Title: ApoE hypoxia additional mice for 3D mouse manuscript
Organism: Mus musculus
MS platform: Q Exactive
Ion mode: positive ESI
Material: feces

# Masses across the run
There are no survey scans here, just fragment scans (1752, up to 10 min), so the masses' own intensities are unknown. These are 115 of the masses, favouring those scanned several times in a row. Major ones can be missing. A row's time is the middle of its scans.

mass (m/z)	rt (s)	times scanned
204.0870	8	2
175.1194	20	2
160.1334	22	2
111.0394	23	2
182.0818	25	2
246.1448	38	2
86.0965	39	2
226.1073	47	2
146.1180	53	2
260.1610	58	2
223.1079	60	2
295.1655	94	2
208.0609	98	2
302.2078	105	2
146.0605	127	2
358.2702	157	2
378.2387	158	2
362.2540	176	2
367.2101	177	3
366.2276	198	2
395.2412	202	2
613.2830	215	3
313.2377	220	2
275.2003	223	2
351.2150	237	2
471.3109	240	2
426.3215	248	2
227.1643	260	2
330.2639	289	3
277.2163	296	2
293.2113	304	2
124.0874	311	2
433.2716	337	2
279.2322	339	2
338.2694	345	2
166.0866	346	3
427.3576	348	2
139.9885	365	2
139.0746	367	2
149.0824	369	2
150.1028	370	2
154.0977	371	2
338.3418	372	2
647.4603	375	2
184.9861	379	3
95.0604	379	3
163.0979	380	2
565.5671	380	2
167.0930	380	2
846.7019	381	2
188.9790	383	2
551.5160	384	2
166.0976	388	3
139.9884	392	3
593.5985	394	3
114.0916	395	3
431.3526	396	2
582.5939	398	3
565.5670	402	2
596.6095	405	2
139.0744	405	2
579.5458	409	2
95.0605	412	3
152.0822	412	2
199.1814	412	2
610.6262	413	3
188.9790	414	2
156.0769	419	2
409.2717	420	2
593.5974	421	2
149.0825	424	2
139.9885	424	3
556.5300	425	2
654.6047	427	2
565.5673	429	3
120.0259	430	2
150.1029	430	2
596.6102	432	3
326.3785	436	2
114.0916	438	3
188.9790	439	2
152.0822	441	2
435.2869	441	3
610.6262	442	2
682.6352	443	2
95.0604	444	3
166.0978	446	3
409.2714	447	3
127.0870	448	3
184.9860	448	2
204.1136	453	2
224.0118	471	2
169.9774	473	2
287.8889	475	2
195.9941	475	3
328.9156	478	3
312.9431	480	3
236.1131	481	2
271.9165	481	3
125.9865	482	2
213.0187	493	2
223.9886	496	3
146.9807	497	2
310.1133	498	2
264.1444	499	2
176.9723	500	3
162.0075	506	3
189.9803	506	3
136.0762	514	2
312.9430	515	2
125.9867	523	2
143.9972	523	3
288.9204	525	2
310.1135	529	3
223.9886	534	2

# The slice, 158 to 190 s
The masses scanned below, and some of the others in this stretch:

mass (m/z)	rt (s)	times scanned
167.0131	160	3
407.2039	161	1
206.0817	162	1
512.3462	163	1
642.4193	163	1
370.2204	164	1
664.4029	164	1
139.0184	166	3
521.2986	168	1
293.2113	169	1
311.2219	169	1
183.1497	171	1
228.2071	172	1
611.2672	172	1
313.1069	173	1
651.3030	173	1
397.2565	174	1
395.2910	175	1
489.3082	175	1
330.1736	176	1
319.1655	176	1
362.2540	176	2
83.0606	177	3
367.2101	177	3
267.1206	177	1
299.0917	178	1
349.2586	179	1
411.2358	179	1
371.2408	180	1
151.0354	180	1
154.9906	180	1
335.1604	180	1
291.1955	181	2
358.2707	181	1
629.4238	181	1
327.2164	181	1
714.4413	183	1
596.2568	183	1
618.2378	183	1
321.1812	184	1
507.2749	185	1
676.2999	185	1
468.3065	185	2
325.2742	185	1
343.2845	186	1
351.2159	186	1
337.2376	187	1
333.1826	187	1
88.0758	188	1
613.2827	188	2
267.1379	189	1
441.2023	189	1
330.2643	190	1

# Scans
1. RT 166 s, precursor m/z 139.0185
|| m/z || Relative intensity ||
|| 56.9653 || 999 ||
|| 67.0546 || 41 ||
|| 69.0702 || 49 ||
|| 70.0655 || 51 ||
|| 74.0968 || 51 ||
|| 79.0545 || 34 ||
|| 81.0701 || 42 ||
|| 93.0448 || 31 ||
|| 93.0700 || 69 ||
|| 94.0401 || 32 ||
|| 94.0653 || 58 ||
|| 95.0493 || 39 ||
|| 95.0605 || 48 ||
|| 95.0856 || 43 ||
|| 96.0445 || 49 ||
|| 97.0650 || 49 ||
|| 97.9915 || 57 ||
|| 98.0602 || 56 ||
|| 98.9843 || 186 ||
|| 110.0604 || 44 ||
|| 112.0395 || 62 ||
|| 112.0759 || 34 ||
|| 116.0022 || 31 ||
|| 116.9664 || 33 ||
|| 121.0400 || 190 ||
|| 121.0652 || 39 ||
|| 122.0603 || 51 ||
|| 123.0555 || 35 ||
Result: No annotation.

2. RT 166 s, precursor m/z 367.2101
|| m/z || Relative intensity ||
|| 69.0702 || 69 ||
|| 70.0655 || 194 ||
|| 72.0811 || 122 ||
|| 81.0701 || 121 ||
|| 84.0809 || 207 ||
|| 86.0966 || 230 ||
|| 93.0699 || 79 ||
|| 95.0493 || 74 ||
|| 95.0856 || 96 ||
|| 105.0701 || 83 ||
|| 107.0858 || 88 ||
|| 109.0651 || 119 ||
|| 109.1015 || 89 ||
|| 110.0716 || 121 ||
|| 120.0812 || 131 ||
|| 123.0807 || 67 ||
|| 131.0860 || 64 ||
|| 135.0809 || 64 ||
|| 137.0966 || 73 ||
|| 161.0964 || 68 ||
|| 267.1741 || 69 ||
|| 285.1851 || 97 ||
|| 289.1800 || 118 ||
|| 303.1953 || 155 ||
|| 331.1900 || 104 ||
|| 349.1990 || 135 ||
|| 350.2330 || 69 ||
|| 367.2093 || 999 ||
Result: Neutral losses: H2O to 349.1990, 2 H2O to 331.1900, CH2O2 + H2O to 303.1953. By mass alone: 137.0966 C9H13O+, 135.0809 C9H11O+, 131.0860 C10H11+, 123.0807 C8H11O+, 120.0812 C8H10N+, 110.0716 C5H8N3+, 109.1015 C8H13+, 109.0651 C7H9O+, 107.0858 C8H11+, 105.0701 C8H9+, 95.0856 C7H11+, 95.0493 C6H7O+, 93.0699 C7H9+, 86.0966 C5H12N+, 84.0809 C5H10N+, 81.0701 C6H9+, 72.0811 C4H10N+, 70.0655 C4H8N+, 69.0702 C5H9+.

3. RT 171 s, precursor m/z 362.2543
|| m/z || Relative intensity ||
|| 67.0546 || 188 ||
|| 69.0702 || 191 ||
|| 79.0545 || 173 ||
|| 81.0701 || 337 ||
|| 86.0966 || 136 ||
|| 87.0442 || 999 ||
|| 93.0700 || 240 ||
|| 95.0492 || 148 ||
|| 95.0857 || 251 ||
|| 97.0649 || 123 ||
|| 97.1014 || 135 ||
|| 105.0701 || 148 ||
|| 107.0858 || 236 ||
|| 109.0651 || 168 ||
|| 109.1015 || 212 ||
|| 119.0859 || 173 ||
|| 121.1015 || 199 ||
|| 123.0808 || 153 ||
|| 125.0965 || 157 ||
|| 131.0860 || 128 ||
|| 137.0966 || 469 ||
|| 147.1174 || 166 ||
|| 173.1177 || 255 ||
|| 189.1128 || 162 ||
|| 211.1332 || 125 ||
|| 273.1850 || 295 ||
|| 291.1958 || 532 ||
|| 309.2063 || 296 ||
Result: Ion C18H36NO6+, likely [M+NH4]+ of C18H32O6; structure open.
Chance of each structure for C18H32O6 [M+NH4]+:
delta14-10-PhytoF, CCC(O)C=CC1OC(C(O)CCCCCCCC(=O)O)CC1O: 0.13
delta14-9-PhytoF, CCC(O)C=CC(O)C1CC(O)C(CCCCCCCC(=O)O)O1: 0.09
delta10-13-PhytoF, CCC1OC(C(O)C=CC(O)CCCCCCCC(=O)O)CC1O: 0.04
FA 18:2+4O, CCC(O)C1CC(O)C(C=CC(O)CCCCCCCC(=O)O)O1: 0.04
other: 0.70
Peak formulas, by exact mass:
309.2063: C18H29O4+ (2 H2O + NH3 lost)
291.1958: C18H27O3+
273.1850: C18H25O2+
189.1128: C9H17O4+
173.1177: C9H17O3+
147.1174: C11H15+
137.0966: C9H13O+
131.0860: C10H11+
125.0965: C8H13O+
123.0808: C8H11O+
121.1015: C9H13+
119.0859: C9H11+
109.1015: C8H13+
109.0651: C7H9O+
107.0858: C8H11+
105.0701: C8H9+
97.1014: C7H13+
97.0649: C6H9O+
95.0857: C7H11+
95.0492: C6H7O+
93.0700: C7H9+
87.0442: C4H7O2+
81.0701: C6H9+
79.0545: C6H7+
69.0702: C5H9+
67.0546: C5H7+

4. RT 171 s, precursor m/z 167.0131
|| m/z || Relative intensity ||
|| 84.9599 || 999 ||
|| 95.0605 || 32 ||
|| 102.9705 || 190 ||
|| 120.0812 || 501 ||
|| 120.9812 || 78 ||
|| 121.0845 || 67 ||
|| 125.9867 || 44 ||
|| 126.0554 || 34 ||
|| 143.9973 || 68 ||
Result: Probably not a sample metabolite as such: calcium adduct ion, CaC5H7N2O2+.

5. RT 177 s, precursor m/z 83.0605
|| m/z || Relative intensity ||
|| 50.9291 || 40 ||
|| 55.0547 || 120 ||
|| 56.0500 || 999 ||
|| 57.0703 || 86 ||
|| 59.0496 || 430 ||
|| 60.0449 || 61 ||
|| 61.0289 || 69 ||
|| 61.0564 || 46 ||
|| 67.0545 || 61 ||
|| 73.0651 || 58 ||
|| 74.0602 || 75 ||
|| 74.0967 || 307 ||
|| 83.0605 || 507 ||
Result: Tentatively Fomepizole, Cc1cn[nH]c1 (C4H6N2, [M+H]+). Likely class: Azoles.
Chance of each structure for C4H6N2 [M+H]+:
Fomepizole, Cc1cn[nH]c1: 0.63
4-methylimidazole, Cc1cnc[nH]1: 0.06
other: 0.31
Peak formulas, by exact mass:
83.0605: precursor
56.0500: C3H6N+ (HCN lost)

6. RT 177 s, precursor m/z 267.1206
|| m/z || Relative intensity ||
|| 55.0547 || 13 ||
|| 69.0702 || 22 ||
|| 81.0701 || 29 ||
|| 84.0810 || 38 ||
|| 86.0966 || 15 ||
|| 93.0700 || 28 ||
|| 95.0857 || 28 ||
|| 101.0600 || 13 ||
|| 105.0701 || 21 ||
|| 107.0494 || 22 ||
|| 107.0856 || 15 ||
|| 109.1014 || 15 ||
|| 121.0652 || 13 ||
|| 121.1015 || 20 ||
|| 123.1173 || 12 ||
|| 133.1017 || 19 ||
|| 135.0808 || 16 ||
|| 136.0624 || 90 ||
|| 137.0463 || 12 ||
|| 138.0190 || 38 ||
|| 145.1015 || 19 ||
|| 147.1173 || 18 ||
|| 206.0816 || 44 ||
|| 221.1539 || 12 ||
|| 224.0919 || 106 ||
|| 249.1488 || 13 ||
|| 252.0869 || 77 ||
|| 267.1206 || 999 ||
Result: By mass alone: 137.0463 C5H5N4O+, 136.0624 C5H6N5+, 123.1173 C9H15+, 121.1015 C9H13+, 109.1014 C8H13+, 107.0856 C8H11+, 105.0701 C8H9+, 101.0600 C5H9O2+, 95.0857 C7H11+, 93.0700 C7H9+, 86.0966 C5H12N+, 84.0810 C5H10N+, 81.0701 C6H9+, 69.0702 C5H9+, 55.0547 C4H7+.

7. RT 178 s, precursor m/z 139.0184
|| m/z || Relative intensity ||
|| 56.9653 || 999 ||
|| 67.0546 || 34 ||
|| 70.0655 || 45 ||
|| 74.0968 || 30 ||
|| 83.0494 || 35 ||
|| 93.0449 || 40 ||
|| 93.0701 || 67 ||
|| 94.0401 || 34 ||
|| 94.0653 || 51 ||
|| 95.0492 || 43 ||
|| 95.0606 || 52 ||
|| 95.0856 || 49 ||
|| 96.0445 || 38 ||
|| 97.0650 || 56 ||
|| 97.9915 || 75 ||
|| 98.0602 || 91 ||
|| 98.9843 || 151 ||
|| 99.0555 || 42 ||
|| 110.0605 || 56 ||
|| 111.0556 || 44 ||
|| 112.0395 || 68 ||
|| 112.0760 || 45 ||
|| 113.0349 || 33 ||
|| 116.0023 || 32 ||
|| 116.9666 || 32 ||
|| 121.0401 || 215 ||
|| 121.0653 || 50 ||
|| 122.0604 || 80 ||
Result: Not annotated.

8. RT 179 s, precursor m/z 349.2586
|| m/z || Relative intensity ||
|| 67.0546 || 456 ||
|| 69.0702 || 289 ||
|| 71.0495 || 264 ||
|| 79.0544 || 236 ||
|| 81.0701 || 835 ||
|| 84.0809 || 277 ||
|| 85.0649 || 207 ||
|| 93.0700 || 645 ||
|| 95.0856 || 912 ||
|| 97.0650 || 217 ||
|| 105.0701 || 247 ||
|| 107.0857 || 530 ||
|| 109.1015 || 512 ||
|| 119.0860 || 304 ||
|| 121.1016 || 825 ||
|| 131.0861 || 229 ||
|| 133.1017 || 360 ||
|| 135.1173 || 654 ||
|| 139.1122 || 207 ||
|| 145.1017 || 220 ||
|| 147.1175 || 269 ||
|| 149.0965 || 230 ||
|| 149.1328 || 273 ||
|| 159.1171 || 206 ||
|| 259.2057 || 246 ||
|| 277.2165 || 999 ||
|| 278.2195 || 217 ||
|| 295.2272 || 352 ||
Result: Neutral losses: 3 H2O to 295.2272. By mass alone: 149.1328 C11H17+, 149.0965 C10H13O+, 147.1175 C11H15+, 145.1017 C11H13+, 139.1122 C9H15O+, 135.1173 C10H15+, 133.1017 C10H13+, 131.0861 C10H11+, 121.1016 C9H13+, 119.0860 C9H11+, 109.1015 C8H13+, 107.0857 C8H11+, 105.0701 C8H9+, 97.0650 C6H9O+, 95.0856 C7H11+, 93.0700 C7H9+, 85.0649 C5H9O+, 84.0809 C5H10N+, 81.0701 C6H9+, 79.0544 C6H7+, 71.0495 C4H7O+, 69.0702 C5H9+, 67.0546 C5H7+.

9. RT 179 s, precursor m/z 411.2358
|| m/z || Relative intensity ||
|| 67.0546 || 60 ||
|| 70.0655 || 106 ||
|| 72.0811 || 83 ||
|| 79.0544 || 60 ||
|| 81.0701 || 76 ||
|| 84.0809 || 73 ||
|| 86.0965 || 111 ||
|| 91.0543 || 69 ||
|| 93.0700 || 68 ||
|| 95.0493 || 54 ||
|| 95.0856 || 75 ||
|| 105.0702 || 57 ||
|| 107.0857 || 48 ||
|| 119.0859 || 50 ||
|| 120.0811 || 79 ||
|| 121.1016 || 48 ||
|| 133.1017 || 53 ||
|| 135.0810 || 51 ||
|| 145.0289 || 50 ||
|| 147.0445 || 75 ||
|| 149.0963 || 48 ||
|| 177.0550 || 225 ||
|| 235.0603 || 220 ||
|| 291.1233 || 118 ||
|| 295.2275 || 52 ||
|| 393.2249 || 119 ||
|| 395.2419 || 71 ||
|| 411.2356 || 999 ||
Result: Neutral losses: H2O to 393.2249. By mass alone: 149.0963 C10H13O+, 135.0810 C9H11O+, 133.1017 C10H13+, 121.1016 C9H13+, 120.0811 C8H10N+, 119.0859 C9H11+, 107.0857 C8H11+, 105.0702 C8H9+, 95.0856 C7H11+, 95.0493 C6H7O+, 93.0700 C7H9+, 91.0543 C7H7+, 86.0965 C5H12N+, 84.0809 C5H10N+, 81.0701 C6H9+, 79.0544 C6H7+, 72.0811 C4H10N+, 70.0655 C4H8N+, 67.0546 C5H7+.

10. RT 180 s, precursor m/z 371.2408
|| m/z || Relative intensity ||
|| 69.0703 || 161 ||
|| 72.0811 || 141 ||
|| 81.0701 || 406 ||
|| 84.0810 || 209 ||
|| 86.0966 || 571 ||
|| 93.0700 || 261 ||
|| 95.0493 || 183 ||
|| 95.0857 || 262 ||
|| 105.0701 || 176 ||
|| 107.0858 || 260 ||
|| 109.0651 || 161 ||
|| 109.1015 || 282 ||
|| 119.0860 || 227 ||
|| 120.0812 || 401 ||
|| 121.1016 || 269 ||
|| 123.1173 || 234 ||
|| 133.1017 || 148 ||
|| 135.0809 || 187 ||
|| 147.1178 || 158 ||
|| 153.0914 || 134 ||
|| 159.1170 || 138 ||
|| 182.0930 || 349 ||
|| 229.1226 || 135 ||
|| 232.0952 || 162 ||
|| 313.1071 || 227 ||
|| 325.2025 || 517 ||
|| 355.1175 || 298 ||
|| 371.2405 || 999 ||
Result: By mass alone: 159.1170 C12H15+, 147.1178 C11H15+, 135.0809 C9H11O+, 133.1017 C10H13+, 123.1173 C9H15+, 121.1016 C9H13+, 120.0812 C8H10N+, 119.0860 C9H11+, 109.1015 C8H13+, 109.0651 C7H9O+, 107.0858 C8H11+, 105.0701 C8H9+, 95.0857 C7H11+, 95.0493 C6H7O+, 93.0700 C7H9+, 86.0966 C5H12N+, 84.0810 C5H10N+, 81.0701 C6H9+, 72.0811 C4H10N+, 69.0703 C5H9+.

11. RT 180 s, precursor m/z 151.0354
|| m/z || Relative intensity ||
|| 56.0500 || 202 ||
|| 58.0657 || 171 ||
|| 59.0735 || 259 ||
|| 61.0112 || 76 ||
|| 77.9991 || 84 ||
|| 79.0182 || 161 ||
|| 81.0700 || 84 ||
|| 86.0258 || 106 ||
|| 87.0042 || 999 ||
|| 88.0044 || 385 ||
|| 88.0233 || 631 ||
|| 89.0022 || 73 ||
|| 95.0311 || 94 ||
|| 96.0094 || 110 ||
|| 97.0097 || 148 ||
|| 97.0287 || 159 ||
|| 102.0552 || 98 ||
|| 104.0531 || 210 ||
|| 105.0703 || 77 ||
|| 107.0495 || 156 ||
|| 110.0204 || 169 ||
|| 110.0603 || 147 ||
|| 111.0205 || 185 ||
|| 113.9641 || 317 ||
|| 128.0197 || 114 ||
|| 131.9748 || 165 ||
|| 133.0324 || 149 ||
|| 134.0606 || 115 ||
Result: By mass alone: 97.0287 C5H5O2+.

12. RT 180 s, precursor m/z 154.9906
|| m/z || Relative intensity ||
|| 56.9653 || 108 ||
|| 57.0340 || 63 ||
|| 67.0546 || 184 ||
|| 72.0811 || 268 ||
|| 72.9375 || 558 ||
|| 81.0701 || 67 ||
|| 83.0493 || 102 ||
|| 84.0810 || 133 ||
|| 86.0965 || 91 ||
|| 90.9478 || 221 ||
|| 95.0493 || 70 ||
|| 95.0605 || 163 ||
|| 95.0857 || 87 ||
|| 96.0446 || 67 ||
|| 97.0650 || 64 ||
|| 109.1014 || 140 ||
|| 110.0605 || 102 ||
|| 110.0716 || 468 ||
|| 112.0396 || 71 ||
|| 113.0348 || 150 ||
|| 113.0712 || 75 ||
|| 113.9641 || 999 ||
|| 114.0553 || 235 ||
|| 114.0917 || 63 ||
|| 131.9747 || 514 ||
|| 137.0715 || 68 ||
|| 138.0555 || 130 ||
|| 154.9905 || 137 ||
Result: Probably not a sample metabolite as such: iron adduct ion, FeC4H7N2O+.

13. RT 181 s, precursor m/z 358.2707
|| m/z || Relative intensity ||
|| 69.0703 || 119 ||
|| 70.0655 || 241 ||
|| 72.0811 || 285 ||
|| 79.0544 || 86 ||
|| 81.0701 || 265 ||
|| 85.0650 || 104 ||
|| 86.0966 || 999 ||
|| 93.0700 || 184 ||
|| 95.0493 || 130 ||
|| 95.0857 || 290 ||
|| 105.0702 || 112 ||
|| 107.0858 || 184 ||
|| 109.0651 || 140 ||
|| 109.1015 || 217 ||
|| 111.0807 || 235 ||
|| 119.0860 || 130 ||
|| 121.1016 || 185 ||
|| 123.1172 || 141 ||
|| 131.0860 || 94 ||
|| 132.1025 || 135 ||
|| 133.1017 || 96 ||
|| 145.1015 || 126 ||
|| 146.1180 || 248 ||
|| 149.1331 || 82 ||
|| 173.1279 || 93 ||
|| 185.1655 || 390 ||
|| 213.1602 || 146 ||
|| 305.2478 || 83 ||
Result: Ion C18H36N3O4+, likely [M+H]+ of C18H35N3O4; structure open. A better scan would help confirm this.
Peak formulas, by exact mass:
213.1602: C11H21N2O2+
185.1655: C10H21N2O+
173.1279: C8H17N2O2+
149.1331: C11H17+
146.1180: C7H16NO2+
145.1015: C11H13+
133.1017: C10H13+
132.1025: C6H14NO2+
131.0860: C10H11+
123.1172: C9H15+
121.1016: C9H13+
119.0860: C9H11+
111.0807: C7H11O+
109.1015: C8H13+
109.0651: C7H9O+
107.0858: C8H11+
105.0702: C8H9+
95.0857: C7H11+
95.0493: C6H7O+
93.0700: C7H9+
86.0966: C5H12N+
85.0650: C5H9O+
81.0701: C6H9+
79.0544: C6H7+
72.0811: C4H10N+
70.0655: C4H8N+
69.0703: C5H9+

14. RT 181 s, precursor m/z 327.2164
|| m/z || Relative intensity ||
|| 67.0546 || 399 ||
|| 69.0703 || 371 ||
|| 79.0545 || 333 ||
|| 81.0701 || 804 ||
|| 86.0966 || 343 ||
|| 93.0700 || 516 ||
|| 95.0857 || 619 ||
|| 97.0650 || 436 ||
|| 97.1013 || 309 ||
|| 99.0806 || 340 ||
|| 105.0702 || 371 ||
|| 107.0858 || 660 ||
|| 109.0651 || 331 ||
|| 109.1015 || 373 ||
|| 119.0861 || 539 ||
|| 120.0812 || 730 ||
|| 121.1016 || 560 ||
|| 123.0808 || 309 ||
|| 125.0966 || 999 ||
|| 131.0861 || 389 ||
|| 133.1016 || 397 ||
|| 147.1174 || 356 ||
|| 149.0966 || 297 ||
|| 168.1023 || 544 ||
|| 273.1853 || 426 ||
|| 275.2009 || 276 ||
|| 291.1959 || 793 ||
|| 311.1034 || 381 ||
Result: Neutral losses: 2 H2O to 291.1959, 3 H2O to 273.1853. By mass alone: 149.0966 C10H13O+, 147.1174 C11H15+, 133.1016 C10H13+, 131.0861 C10H11+, 125.0966 C8H13O+, 123.0808 C8H11O+, 121.1016 C9H13+, 120.0812 C8H10N+, 119.0861 C9H11+, 109.1015 C8H13+, 109.0651 C7H9O+, 107.0858 C8H11+, 105.0702 C8H9+, 99.0806 C6H11O+, 97.1013 C7H13+, 97.0650 C6H9O+, 95.0857 C7H11+, 93.0700 C7H9+, 86.0966 C5H12N+, 81.0701 C6H9+, 79.0545 C6H7+, 69.0703 C5H9+, 67.0546 C5H7+.

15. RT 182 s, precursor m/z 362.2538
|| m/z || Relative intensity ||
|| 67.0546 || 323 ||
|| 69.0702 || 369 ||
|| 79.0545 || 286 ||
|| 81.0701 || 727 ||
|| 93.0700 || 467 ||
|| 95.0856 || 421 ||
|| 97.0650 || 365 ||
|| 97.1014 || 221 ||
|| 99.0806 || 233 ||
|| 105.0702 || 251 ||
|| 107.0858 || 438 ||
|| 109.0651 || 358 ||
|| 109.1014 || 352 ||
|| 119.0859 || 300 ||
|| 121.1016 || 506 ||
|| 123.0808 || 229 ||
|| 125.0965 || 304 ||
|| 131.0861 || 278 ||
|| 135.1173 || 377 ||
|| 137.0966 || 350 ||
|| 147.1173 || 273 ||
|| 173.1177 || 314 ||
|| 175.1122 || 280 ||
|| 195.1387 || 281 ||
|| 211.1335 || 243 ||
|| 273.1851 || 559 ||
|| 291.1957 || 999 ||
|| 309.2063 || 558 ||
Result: Ion C18H36NO6+, likely [M+NH4]+ of C18H32O6; structure open.
Chance of each structure for C18H32O6 [M+NH4]+:
delta14-10-PhytoF, CCC(O)C=CC1OC(C(O)CCCCCCCC(=O)O)CC1O: 0.13
delta14-9-PhytoF, CCC(O)C=CC(O)C1CC(O)C(CCCCCCCC(=O)O)O1: 0.09
delta10-13-PhytoF, CCC1OC(C(O)C=CC(O)CCCCCCCC(=O)O)CC1O: 0.04
FA 18:2+4O, CCC(O)C1CC(O)C(C=CC(O)CCCCCCCC(=O)O)O1: 0.04
other: 0.70
Peak formulas, by exact mass:
309.2063: C18H29O4+ (2 H2O + NH3 lost)
291.1957: C18H27O3+
273.1851: C18H25O2+
195.1387: C12H19O2+
175.1122: C12H15O+
173.1177: C9H17O3+
147.1173: C11H15+
137.0966: C9H13O+
135.1173: C10H15+
131.0861: C10H11+
125.0965: C8H13O+
123.0808: C8H11O+
121.1016: C9H13+
119.0859: C9H11+
109.1014: C8H13+
109.0651: C7H9O+
107.0858: C8H11+
105.0702: C8H9+
99.0806: C6H11O+
97.1014: C7H13+
97.0650: C6H9O+
95.0856: C7H11+
93.0700: C7H9+
81.0701: C6H9+
79.0545: C6H7+
69.0702: C5H9+
67.0546: C5H7+

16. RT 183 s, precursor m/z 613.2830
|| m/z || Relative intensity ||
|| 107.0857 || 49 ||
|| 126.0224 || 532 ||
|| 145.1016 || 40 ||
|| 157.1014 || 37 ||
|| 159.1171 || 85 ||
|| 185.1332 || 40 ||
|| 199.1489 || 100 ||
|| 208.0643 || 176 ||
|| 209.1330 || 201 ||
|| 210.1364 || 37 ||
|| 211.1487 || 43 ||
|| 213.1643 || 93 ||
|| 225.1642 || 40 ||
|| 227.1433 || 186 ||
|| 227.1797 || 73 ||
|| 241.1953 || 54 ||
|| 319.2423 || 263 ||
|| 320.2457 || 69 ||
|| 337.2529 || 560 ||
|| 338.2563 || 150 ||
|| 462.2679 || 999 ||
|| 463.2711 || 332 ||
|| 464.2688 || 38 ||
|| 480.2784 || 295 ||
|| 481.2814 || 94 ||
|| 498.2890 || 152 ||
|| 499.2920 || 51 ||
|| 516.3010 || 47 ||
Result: The ion is C26H49N2O10S2+.
Peak formulas, by exact mass:
516.3010: C26H46NO7S+ (H3NO3S lost)
241.1953: C18H25+
227.1797: C17H23+
227.1433: C16H19O+
225.1642: C17H21+
213.1643: C16H21+
211.1487: C16H19+
208.0643: C7H14NO4S+
199.1489: C15H19+
185.1332: C14H17+
159.1171: C12H15+
145.1016: C11H13+
126.0224: C2H8NO3S+
107.0857: C8H11+

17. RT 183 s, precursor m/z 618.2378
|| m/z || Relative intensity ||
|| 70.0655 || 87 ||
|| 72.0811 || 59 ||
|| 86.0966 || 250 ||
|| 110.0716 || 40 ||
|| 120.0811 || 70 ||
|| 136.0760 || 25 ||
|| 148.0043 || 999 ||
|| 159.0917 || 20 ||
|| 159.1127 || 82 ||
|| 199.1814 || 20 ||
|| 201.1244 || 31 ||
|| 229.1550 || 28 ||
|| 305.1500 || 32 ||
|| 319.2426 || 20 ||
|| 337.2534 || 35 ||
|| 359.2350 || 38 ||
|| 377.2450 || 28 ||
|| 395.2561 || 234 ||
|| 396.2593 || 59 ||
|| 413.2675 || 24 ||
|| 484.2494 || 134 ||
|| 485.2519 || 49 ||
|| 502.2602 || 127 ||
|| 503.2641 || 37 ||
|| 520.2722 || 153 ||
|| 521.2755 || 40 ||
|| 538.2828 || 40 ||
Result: Ion C26H45NNaO10S2+, likely [M+Na]+ of C26H45NO10S2; structure open. Likely class: Steroids and steroid derivatives.
Chance of each structure for C26H45NO10S2 [M+Na]+:
CC(CCC(=O)NCCS(=O)(=O)O)C1CCC2C3C(OS(=O)(=O)O)CC4CC(O)CCC4(C)C3CC(O)C12C: 0.10
3-Sulfocholyltaurine, CC(CCC(=O)NCCS(=O)(=O)O)C1CCC2C3C(O)CC4CC(OS(=O)(=O)O)CCC4(C)C3CC(O)C12C: 0.09
CC(CCC(=O)NCCS(=O)(=O)O)C1CCC2C3C(OS(=O)(=O)O)C(O)C4CC(O)CCC4(C)C3CCC12C: 0.06
other: 0.75
Peak formulas, by exact mass:
520.2722: C26H43NNaO6S+ (H2O4S lost)
148.0043: C2H7NNaO3S+
120.0811: C8H10N+
86.0966: C5H12N+
72.0811: C4H10N+
70.0655: C4H8N+

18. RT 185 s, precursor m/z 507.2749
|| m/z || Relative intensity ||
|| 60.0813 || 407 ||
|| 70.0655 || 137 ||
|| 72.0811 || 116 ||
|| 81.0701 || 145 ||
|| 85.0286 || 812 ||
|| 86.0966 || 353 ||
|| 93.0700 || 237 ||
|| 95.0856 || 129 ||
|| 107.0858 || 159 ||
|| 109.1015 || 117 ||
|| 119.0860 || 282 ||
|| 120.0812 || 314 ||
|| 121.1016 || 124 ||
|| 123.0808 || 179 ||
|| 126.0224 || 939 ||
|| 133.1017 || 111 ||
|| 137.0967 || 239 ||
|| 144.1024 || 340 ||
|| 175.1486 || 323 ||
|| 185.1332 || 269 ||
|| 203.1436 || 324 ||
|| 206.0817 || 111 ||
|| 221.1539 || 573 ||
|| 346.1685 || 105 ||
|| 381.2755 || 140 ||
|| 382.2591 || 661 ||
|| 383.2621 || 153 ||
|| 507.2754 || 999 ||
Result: Ion C23H43N2O8S+, likely [M+H]+ of C23H42N2O8S; structure open.
Chance of each structure for C23H42N2O8S [M+H]+:
C[N+](C)(C)CC(CC(=O)[O-])OC(=O)CCCCCCCC=CCCCC(=O)NCCS(=O)(=O)O (in silico): 0.11
other: 0.89
Peak formulas, by exact mass:
507.2754: precursor
382.2591: C21H36NO5+
381.2755: C21H37N2O4+
346.1685: C16H28NO5S+
221.1539: C14H21O2+
206.0817: C11H12NO3+
203.1436: C14H19O+
185.1332: C14H17+
175.1486: C13H19+
144.1024: C7H14NO2+
137.0967: C9H13O+
133.1017: C10H13+
126.0224: C2H8NO3S+
123.0808: C8H11O+
121.1016: C9H13+
120.0812: C8H10N+
119.0860: C9H11+
109.1015: C8H13+
107.0858: C8H11+
95.0856: C7H11+
93.0700: C7H9+
86.0966: C5H12N+
85.0286: C4H5O2+
81.0701: C6H9+
72.0811: C4H10N+
70.0655: C4H8N+
60.0813: C3H10N+

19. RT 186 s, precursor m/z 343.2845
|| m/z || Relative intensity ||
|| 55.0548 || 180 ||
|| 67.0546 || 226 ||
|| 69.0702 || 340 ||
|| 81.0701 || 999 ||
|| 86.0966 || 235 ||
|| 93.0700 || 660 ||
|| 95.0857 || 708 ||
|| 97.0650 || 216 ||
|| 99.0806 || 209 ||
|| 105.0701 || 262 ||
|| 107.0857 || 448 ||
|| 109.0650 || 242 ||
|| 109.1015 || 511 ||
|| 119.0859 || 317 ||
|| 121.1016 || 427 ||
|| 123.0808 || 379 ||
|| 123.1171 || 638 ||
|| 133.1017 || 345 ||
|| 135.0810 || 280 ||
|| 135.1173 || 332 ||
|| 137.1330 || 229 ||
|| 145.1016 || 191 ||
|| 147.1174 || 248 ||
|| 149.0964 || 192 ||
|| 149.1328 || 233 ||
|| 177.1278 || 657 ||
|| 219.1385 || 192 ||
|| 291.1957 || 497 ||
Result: By mass alone: 137.1330 C10H17+, 135.1173 C10H15+, 135.0810 C9H11O+, 133.1017 C10H13+, 123.1171 C9H15+, 123.0808 C8H11O+, 121.1016 C9H13+, 119.0859 C9H11+, 109.1015 C8H13+, 109.0650 C7H9O+, 107.0857 C8H11+, 105.0701 C8H9+, 99.0806 C6H11O+, 97.0650 C6H9O+, 95.0857 C7H11+, 93.0700 C7H9+, 86.0966 C5H12N+, 81.0701 C6H9+, 69.0702 C5H9+, 67.0546 C5H7+, 55.0548 C4H7+.

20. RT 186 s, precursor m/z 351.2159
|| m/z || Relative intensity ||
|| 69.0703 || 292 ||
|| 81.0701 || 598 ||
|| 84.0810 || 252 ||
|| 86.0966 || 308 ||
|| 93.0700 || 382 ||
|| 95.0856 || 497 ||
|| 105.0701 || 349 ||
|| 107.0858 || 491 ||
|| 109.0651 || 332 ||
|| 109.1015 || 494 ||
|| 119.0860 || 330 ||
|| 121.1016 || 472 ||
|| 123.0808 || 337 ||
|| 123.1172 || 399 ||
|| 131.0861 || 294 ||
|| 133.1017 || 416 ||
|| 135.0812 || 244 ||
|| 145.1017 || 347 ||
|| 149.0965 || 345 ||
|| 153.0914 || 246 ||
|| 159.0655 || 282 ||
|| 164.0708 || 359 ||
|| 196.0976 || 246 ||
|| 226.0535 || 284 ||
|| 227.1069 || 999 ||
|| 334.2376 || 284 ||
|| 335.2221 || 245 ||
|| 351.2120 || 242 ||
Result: By mass alone: 159.0655 C7H11O4+, 149.0965 C10H13O+, 145.1017 C11H13+, 135.0812 C9H11O+, 133.1017 C10H13+, 131.0861 C10H11+, 123.1172 C9H15+, 123.0808 C8H11O+, 121.1016 C9H13+, 119.0860 C9H11+, 109.1015 C8H13+, 109.0651 C7H9O+, 107.0858 C8H11+, 105.0701 C8H9+, 95.0856 C7H11+, 93.0700 C7H9+, 86.0966 C5H12N+, 84.0810 C5H10N+, 81.0701 C6H9+, 69.0703 C5H9+.

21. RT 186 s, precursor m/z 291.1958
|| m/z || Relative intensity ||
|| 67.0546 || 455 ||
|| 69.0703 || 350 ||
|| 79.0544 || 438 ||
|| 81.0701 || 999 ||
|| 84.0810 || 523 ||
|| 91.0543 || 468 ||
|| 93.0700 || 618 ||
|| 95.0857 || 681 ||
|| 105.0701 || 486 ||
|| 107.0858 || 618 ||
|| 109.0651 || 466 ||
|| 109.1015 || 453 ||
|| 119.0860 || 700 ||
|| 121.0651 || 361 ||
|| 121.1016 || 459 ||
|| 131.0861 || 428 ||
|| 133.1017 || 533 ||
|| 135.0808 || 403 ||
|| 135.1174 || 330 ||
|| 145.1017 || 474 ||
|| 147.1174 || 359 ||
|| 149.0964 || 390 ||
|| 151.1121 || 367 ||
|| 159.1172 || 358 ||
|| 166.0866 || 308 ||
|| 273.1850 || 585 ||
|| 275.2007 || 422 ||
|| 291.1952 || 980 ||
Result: Neutral losses: H2O to 273.1850. By mass alone: 159.1172 C12H15+, 151.1121 C10H15O+, 149.0964 C10H13O+, 147.1174 C11H15+, 145.1017 C11H13+, 135.1174 C10H15+, 135.0808 C9H11O+, 133.1017 C10H13+, 131.0861 C10H11+, 121.1016 C9H13+, 121.0651 C8H9O+, 119.0860 C9H11+, 109.1015 C8H13+, 109.0651 C7H9O+, 107.0858 C8H11+, 105.0701 C8H9+, 95.0857 C7H11+, 93.0700 C7H9+, 91.0543 C7H7+, 84.0810 C5H10N+, 81.0701 C6H9+, 79.0544 C6H7+, 69.0703 C5H9+, 67.0546 C5H7+.

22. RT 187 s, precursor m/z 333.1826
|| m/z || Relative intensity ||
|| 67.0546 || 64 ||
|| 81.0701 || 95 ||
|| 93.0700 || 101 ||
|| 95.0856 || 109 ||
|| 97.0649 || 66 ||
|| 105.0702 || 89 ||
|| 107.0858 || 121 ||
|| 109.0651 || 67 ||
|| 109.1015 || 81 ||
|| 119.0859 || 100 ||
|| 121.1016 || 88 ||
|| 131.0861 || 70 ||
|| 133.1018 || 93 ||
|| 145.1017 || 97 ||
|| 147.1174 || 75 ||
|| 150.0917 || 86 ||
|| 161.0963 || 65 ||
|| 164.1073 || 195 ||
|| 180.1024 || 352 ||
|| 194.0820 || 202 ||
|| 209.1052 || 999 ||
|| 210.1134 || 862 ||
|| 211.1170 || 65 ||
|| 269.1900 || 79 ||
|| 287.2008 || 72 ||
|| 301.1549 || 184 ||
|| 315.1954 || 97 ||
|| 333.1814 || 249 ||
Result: Ion formula probably C18H25N2O4+.
Peak formulas, by exact mass:
333.1814: precursor
301.1549: C17H21N2O3+ (CH4O lost)
210.1134: C11H16NO3+
209.1052: C11H15NO3+•
194.0820: C10H12NO3+
180.1024: C10H14NO2+
164.1073: C10H14NO+
161.0963: C11H13O+
150.0917: C9H12NO+
147.1174: C11H15+
145.1017: C11H13+
133.1018: C10H13+
131.0861: C10H11+
121.1016: C9H13+
119.0859: C9H11+
109.1015: C8H13+
109.0651: C7H9O+
107.0858: C8H11+
105.0702: C8H9+
97.0649: C6H9O+
95.0856: C7H11+
93.0700: C7H9+
81.0701: C6H9+
67.0546: C5H7+

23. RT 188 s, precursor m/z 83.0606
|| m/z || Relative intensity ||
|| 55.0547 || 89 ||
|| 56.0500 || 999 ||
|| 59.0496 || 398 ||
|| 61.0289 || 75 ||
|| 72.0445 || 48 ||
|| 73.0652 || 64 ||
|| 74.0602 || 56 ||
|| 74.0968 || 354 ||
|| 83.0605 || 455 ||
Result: Tentatively Fomepizole, Cc1cn[nH]c1 (C4H6N2, [M+H]+). Likely class: Azoles.
Chance of each structure for C4H6N2 [M+H]+:
Fomepizole, Cc1cn[nH]c1: 0.63
4-methylimidazole, Cc1cnc[nH]1: 0.06
other: 0.31
Peak formulas, by exact mass:
83.0605: precursor
56.0500: C3H6N+ (HCN lost)

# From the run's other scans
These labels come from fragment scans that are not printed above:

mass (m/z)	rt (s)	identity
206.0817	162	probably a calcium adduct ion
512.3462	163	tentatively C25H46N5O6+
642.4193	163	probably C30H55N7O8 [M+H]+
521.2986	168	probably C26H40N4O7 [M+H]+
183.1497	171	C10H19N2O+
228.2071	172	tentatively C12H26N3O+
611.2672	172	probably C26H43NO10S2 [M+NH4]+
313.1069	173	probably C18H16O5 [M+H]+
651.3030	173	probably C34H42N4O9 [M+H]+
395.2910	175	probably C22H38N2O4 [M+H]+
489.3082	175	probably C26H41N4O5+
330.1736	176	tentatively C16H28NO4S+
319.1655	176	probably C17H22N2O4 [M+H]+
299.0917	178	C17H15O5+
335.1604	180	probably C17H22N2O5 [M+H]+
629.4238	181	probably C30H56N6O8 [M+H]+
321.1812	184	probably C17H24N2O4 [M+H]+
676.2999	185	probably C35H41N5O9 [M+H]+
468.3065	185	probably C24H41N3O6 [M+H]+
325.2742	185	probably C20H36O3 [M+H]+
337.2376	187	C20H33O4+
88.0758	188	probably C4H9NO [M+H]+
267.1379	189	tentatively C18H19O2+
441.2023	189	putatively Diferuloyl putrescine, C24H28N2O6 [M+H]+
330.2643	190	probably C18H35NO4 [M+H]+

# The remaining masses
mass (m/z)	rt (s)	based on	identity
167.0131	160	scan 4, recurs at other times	probably a calcium adduct ion (perhaps background, or a peak's tail)
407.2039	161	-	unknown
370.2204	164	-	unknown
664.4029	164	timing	probably [M+Na]+ of the molecule that gives 642.4193 (C30H55N7O8)
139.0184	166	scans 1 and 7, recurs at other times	unknown (perhaps background, or a peak's tail)
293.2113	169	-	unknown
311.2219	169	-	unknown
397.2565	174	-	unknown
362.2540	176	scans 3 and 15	probably C18H32O6 [M+NH4]+
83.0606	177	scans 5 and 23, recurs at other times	tentatively Fomepizole, C4H6N2 [M+H]+ (perhaps background, or a peak's tail)
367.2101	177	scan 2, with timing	probably [M+Na]+ of the molecule that gives 362.2540 (C18H32O6)
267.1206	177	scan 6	unknown
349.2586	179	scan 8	unknown
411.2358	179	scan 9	unknown
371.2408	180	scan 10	unknown
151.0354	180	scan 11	unknown
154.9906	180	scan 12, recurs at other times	probably an iron adduct ion (perhaps background, or a peak's tail)
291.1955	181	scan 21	unknown
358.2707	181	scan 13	probably C18H35N3O4 [M+H]+
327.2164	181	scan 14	unknown
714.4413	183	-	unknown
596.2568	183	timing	probably [M+H]+ of the molecule that gives 618.2378 (C26H45NO10S2)
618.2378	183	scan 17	probably C26H45NO10S2 [M+Na]+
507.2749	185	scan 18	probably C23H42N2O8S [M+H]+
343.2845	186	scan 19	unknown
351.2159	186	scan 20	unknown
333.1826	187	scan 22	tentatively C18H25N2O4+
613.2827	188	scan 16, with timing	probably [M+NH4]+ of the molecule that gives 618.2378 (C26H45NO10S2)

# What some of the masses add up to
- At 163 s, 2 masses probably come from one molecule, C30H55N7O8: 642.4193 [M+H]+ and 664.4029 [M+Na]+.
- At 176 s, 2 masses probably come from one molecule, C18H32O6: 362.2540 [M+NH4]+ and 367.2101 [M+Na]+.
- At 183 s, 3 masses probably come from one molecule, C26H45NO10S2: 618.2378 [M+Na]+, 596.2568 [M+H]+ and 613.2827 [M+NH4]+.